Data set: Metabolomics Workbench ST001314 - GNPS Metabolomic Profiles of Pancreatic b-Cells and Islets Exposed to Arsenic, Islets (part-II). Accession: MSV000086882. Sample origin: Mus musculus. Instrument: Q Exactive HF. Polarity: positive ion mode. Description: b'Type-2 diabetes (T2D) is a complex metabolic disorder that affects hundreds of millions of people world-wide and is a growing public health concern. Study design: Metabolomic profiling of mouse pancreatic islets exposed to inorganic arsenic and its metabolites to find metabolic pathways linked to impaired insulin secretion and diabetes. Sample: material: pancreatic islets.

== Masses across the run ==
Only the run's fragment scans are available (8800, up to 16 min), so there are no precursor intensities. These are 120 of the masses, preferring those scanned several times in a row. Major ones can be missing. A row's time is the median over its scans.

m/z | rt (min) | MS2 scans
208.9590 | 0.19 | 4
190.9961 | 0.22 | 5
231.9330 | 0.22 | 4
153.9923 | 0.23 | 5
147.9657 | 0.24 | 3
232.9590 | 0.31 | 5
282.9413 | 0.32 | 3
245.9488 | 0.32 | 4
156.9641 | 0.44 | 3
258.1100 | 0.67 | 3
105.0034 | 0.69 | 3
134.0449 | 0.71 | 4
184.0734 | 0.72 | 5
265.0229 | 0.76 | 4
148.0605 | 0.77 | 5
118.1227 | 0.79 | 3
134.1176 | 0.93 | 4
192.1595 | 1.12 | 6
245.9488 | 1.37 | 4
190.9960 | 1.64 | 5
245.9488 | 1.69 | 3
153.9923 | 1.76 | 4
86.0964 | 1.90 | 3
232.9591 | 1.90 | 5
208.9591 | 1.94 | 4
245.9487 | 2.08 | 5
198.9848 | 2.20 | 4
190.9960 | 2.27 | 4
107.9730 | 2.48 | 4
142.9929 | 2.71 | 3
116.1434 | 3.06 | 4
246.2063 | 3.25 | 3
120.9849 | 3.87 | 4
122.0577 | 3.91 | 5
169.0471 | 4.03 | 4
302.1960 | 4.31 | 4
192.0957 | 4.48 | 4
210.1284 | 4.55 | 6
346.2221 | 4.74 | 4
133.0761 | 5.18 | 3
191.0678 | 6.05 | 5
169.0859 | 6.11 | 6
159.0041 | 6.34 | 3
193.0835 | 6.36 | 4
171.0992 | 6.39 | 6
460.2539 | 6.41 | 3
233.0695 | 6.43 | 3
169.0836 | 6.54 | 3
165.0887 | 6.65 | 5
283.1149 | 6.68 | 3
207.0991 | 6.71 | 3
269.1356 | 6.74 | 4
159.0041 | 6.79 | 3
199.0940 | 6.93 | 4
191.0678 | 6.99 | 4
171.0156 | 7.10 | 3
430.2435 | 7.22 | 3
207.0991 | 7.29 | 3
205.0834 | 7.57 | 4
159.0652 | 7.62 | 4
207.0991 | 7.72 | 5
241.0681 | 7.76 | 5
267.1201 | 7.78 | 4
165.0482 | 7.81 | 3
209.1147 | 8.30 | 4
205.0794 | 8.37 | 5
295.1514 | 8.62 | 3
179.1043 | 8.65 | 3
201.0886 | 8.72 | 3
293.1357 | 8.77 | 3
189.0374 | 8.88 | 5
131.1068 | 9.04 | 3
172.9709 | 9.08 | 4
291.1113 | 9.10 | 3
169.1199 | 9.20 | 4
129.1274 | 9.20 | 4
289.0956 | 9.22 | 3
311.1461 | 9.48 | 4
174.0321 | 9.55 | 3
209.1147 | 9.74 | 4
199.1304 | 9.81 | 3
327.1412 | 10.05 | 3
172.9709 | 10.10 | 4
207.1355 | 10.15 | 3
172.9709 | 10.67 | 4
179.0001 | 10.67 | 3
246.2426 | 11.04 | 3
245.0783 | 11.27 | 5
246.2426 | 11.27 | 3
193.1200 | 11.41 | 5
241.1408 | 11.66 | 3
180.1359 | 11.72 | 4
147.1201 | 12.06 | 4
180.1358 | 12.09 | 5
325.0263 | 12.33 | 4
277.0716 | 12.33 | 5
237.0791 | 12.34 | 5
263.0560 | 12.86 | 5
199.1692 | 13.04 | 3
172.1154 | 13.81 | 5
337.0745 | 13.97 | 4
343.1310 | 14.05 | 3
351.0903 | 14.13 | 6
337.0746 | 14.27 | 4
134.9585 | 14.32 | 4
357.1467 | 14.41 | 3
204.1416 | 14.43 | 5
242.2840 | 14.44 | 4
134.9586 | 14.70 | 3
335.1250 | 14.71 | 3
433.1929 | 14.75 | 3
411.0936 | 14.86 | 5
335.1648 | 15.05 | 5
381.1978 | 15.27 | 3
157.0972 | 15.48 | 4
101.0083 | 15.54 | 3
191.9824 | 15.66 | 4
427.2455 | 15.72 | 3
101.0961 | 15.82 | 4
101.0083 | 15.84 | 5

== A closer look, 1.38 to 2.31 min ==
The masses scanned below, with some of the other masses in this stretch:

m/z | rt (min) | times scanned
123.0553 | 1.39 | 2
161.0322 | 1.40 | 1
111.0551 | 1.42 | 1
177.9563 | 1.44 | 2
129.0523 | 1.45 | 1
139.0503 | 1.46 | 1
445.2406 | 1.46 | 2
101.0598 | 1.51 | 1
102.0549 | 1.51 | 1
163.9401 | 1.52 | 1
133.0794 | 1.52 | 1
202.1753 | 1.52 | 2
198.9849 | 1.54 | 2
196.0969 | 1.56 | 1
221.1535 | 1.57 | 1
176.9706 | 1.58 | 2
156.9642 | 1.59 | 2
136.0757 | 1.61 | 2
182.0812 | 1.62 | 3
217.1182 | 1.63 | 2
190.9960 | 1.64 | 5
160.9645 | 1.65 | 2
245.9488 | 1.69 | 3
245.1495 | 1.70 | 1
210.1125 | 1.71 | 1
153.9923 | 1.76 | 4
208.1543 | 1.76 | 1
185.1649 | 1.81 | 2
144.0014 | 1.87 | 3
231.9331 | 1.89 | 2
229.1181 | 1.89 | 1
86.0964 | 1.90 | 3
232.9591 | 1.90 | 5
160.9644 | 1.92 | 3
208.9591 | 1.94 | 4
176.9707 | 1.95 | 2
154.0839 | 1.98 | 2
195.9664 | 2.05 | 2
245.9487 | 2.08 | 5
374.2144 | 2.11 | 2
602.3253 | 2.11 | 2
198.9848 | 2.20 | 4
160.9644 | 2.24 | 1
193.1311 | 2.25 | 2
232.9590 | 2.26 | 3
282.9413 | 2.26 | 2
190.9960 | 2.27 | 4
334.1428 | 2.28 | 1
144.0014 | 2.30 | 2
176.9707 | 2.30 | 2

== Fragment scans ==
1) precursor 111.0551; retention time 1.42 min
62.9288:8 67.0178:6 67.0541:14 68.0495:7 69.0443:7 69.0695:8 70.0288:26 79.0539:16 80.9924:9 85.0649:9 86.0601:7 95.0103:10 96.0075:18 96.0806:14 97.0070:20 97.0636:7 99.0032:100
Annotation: Unknown.

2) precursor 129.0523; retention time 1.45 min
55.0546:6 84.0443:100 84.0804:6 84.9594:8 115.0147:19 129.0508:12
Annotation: No confident match or formula.

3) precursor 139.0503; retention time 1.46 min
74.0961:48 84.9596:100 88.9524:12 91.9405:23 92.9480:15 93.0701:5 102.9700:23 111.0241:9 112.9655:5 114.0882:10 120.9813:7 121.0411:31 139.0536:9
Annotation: Ion formula C6H7N2O2+; adduct and structure open. A better scan would help confirm this. Some main peaks are unassigned, so the spectrum may be mixed.

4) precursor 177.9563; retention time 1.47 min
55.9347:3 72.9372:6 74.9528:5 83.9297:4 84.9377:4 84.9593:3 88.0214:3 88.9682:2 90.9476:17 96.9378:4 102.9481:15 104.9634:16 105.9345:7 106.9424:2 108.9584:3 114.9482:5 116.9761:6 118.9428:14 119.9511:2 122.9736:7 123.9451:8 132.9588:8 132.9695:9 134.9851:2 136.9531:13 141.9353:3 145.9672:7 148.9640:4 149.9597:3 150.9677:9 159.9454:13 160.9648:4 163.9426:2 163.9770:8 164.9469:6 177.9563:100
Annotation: Likely inorganic or metal-containing ion.

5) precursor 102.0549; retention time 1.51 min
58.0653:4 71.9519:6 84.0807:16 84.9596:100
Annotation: Ion formula C4H8NO2+; adduct and structure open. Some main peaks are unassigned, so the spectrum may be mixed.

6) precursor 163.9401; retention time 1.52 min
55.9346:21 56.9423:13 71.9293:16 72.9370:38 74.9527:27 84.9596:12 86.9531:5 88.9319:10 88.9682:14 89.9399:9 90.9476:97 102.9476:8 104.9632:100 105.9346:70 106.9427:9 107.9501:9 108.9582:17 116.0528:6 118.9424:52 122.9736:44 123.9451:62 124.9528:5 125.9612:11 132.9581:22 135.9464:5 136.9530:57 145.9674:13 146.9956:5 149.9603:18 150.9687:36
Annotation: Likely inorganic or metal-containing ion.

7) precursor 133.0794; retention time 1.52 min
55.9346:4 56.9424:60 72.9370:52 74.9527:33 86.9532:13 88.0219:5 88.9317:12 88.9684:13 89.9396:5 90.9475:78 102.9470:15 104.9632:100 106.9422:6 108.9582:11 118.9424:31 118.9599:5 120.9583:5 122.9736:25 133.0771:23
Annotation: Likely inorganic or metal-containing ion.

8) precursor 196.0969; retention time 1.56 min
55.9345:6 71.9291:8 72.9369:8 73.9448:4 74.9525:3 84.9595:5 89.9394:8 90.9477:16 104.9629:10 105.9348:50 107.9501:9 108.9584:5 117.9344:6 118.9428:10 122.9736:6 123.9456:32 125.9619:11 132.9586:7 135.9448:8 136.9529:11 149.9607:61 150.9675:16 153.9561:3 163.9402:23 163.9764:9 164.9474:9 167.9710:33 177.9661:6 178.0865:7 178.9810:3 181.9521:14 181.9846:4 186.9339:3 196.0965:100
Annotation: Tentative composition C10H14NO3+. Some main peaks are unassigned, so the spectrum may be mixed.

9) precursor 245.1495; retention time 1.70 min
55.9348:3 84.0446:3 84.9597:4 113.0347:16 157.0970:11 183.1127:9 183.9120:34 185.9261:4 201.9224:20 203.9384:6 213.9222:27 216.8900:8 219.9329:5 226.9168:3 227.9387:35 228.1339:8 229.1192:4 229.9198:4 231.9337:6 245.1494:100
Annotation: No annotation.

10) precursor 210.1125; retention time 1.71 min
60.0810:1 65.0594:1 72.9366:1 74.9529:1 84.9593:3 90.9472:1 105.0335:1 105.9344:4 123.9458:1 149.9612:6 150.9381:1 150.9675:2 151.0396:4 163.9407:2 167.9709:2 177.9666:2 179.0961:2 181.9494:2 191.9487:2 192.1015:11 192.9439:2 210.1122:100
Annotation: Tentative composition C11H16NO3+.

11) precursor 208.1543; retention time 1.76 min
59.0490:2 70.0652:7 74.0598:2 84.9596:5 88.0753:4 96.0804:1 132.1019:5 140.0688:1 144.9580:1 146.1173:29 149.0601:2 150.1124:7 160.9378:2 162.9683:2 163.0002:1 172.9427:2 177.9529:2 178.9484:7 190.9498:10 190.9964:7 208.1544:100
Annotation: Tentative composition C9H22NO4+.
Assigned peaks: 59.0490 = C3H7O+ (loss of C6H15NO3); 70.0652 = C4H8N+; 74.0598 = C3H8NO+ (loss of C6H14O3); 88.0753 = C4H10NO+ (loss of C5H12O3); 96.0804 = C6H10N+; 132.1019 = C6H14NO2+ (loss of C3H8O2); 146.1173 = C7H16NO2+ (loss of C2H6O2); 150.1124 = C6H16NO3+ (loss of C3H6O); 208.1544 = C9H22NO4+ precursor

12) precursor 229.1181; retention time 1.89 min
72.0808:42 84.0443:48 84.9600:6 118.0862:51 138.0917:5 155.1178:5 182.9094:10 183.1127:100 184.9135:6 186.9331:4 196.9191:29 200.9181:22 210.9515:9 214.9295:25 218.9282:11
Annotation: C10H17N2O4+; most likely C10H16N2O4 as [M+H]+. No structure assigned. Likely class: Carboxylic acids and derivatives.
Ranked candidates: Pyroglutamylvaline, CC(C)C(NC(=O)C1CCC(=O)N1)C(=O)O as [M+H]+ (18%); H-glu-val-oh, CC(C)C(NC(=O)C(N)CCC(=O)O)C(=O)O as [M+H-H2O]+ (5%); not listed (77%)
Assigned peaks: 72.0808 = C4H10N+ (loss of C6H7NO4); 84.0443 = C4H6NO+ (loss of C6H11NO3); 118.0862 = C5H12NO2+ (loss of C5H5NO2); 138.0917 = C8H12NO+ (loss of C2H5NO3); 155.1178 = C8H15N2O+ (loss of C2H2O3); 183.1127 = C9H15N2O2+ (loss of CH2O2)

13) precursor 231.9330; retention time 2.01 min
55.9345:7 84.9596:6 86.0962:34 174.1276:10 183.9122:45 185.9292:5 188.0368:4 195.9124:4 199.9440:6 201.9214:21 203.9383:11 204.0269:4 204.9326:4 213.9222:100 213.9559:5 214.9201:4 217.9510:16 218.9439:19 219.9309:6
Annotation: Likely inorganic or metal-containing ion.

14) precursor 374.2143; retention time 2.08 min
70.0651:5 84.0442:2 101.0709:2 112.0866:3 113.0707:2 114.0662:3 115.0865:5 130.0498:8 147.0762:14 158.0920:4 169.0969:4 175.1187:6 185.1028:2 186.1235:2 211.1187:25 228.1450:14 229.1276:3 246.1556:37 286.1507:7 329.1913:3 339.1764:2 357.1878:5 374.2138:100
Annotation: C14H28N7O5+; most likely C14H27N7O5 as [M+H]+. No structure assigned. Likely class: Polypeptides.
Ranked candidates for C14H27N7O5 [M+H]+: Ala-Arg-Gln, CC(N)C(=O)NC(CCCN=C(N)N)C(=O)NC(CCC(N)=O)C(=O)O (43%); not listed (57%)
Assigned peaks: 70.0651 = C4H8N+; 84.0442 = C4H6NO+; 101.0709 = C4H9N2O+; 112.0866 = C5H10N3+; 113.0707 = C5H9N2O+; 114.0662 = C4H8N3O+; 115.0865 = C5H11N2O+; 130.0498 = C5H8NO3+; 147.0762 = C5H11N2O3+; 158.0920 = C6H12N3O2+; 169.0969 = C8H13N2O2+; 175.1187 = C6H15N4O2+ (loss of C8H13N3O3); 185.1028 = C7H13N4O2+ (loss of C7H15N3O3); 186.1235 = C8H16N3O2+ (loss of C6H12N4O3); 211.1187 = C9H15N4O2+ (loss of C5H13N3O3); 228.1450 = C9H18N5O2+ (loss of C5H10N2O3); 246.1556 = C9H20N5O3+ (loss of C5H8N2O2); 286.1507 = C11H20N5O4+ (loss of C3H8N2O); 339.1764 = C14H23N6O4+ (loss of H2O + NH3); 357.1878 = C14H25N6O5+ (loss of NH3); 374.2138 = C14H28N7O5+ precursor

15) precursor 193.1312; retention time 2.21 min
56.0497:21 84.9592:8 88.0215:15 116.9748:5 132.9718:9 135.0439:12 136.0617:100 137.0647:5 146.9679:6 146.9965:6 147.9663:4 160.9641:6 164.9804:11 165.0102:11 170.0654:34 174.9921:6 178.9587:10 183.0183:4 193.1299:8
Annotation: Unknown.

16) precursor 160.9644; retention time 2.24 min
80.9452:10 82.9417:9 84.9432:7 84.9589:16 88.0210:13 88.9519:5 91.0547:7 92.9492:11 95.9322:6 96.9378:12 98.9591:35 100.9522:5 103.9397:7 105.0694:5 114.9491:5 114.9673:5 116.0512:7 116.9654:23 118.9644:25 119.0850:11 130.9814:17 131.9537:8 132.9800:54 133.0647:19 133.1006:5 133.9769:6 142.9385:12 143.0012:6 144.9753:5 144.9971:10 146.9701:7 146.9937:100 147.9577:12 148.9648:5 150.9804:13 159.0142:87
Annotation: Likely inorganic or metal-containing ion.

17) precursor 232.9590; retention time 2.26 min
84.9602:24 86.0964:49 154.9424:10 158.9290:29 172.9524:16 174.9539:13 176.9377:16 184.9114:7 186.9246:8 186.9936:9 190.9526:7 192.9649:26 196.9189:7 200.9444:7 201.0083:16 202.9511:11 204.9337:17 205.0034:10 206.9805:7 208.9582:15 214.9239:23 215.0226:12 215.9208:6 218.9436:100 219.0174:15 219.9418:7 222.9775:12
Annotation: Likely inorganic or metal-containing ion.

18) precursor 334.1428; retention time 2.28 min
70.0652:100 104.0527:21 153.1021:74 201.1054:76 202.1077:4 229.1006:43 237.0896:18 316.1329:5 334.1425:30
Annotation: Tentatively Pro-Met-Ser, CSCCC(NC(=O)C1CCCN1)C(=O)NC(CO)C(=O)O or a related isomer (C13H23N3O5S, [M+H]+).
Assigned peaks: 70.0652 = C4H8N+; 104.0527 = C4H10NS+; 153.1021 = C8H13N2O+ (loss of C5H11NO4S); 201.1054 = C9H17N2OS+ (loss of C4H7NO4); 229.1006 = C10H17N2O2S+ (loss of C3H7NO3); 237.0896 = C8H17N2O4S+ (loss of C5H7NO); 316.1329 = C13H22N3O4S+ (loss of H2O); 334.1425 = C13H24N3O5S+ precursor

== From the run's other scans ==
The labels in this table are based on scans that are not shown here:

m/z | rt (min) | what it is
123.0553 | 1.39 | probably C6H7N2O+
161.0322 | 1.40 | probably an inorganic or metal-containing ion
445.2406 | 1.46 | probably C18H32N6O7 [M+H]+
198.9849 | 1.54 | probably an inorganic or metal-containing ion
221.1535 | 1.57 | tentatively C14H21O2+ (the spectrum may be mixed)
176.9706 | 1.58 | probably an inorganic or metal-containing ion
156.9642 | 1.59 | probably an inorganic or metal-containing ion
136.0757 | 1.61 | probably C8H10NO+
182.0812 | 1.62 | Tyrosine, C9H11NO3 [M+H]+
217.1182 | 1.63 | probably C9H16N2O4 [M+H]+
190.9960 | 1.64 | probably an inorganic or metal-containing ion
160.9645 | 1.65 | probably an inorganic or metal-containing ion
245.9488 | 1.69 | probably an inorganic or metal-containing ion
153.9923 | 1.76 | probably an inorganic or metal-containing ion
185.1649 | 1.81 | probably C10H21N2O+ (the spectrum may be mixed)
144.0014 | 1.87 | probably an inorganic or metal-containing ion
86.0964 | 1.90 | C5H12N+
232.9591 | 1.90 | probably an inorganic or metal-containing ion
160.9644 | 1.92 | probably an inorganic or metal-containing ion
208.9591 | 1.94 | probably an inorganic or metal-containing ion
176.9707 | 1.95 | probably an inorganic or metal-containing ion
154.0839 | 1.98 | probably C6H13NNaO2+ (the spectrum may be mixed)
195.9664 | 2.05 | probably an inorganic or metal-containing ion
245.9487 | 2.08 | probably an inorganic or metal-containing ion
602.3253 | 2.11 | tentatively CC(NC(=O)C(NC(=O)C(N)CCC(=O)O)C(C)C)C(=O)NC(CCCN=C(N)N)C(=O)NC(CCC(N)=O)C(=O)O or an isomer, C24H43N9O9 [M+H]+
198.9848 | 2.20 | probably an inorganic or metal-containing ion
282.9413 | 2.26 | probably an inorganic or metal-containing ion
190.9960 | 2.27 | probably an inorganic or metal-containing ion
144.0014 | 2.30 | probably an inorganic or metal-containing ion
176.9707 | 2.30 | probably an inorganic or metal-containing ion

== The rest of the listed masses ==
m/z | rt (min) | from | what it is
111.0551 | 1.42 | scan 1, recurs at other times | unknown (perhaps background, or a peak's tail)
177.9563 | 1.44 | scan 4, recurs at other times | probably an inorganic or metal-containing ion (perhaps background, or a peak's tail)
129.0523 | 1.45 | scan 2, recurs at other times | unknown (perhaps background, or a peak's tail)
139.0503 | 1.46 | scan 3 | probably C6H7N2O2+ (the spectrum may be mixed)
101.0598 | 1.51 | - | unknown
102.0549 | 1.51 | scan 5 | probably C4H8NO2+ (the spectrum may be mixed)
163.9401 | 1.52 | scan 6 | probably an inorganic or metal-containing ion
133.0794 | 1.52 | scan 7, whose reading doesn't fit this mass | unknown
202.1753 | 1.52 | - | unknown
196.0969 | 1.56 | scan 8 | tentatively C10H14NO3+ (the spectrum may be mixed)
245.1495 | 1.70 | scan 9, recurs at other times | unknown (perhaps background, or a peak's tail)
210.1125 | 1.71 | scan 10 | tentatively C11H16NO3+
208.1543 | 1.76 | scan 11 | tentatively C9H22NO4+
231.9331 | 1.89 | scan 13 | probably an inorganic or metal-containing ion
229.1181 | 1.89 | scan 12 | probably C10H16N2O4 [M+H]+
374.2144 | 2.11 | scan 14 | probably C14H27N7O5 [M+H]+
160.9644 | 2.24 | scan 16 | probably an inorganic or metal-containing ion
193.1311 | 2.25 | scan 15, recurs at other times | unknown (perhaps background, or a peak's tail)
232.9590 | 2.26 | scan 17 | probably an inorganic or metal-containing ion
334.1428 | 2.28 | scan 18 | tentatively Pro-Met-Ser or an isomer, C13H23N3O5S [M+H]+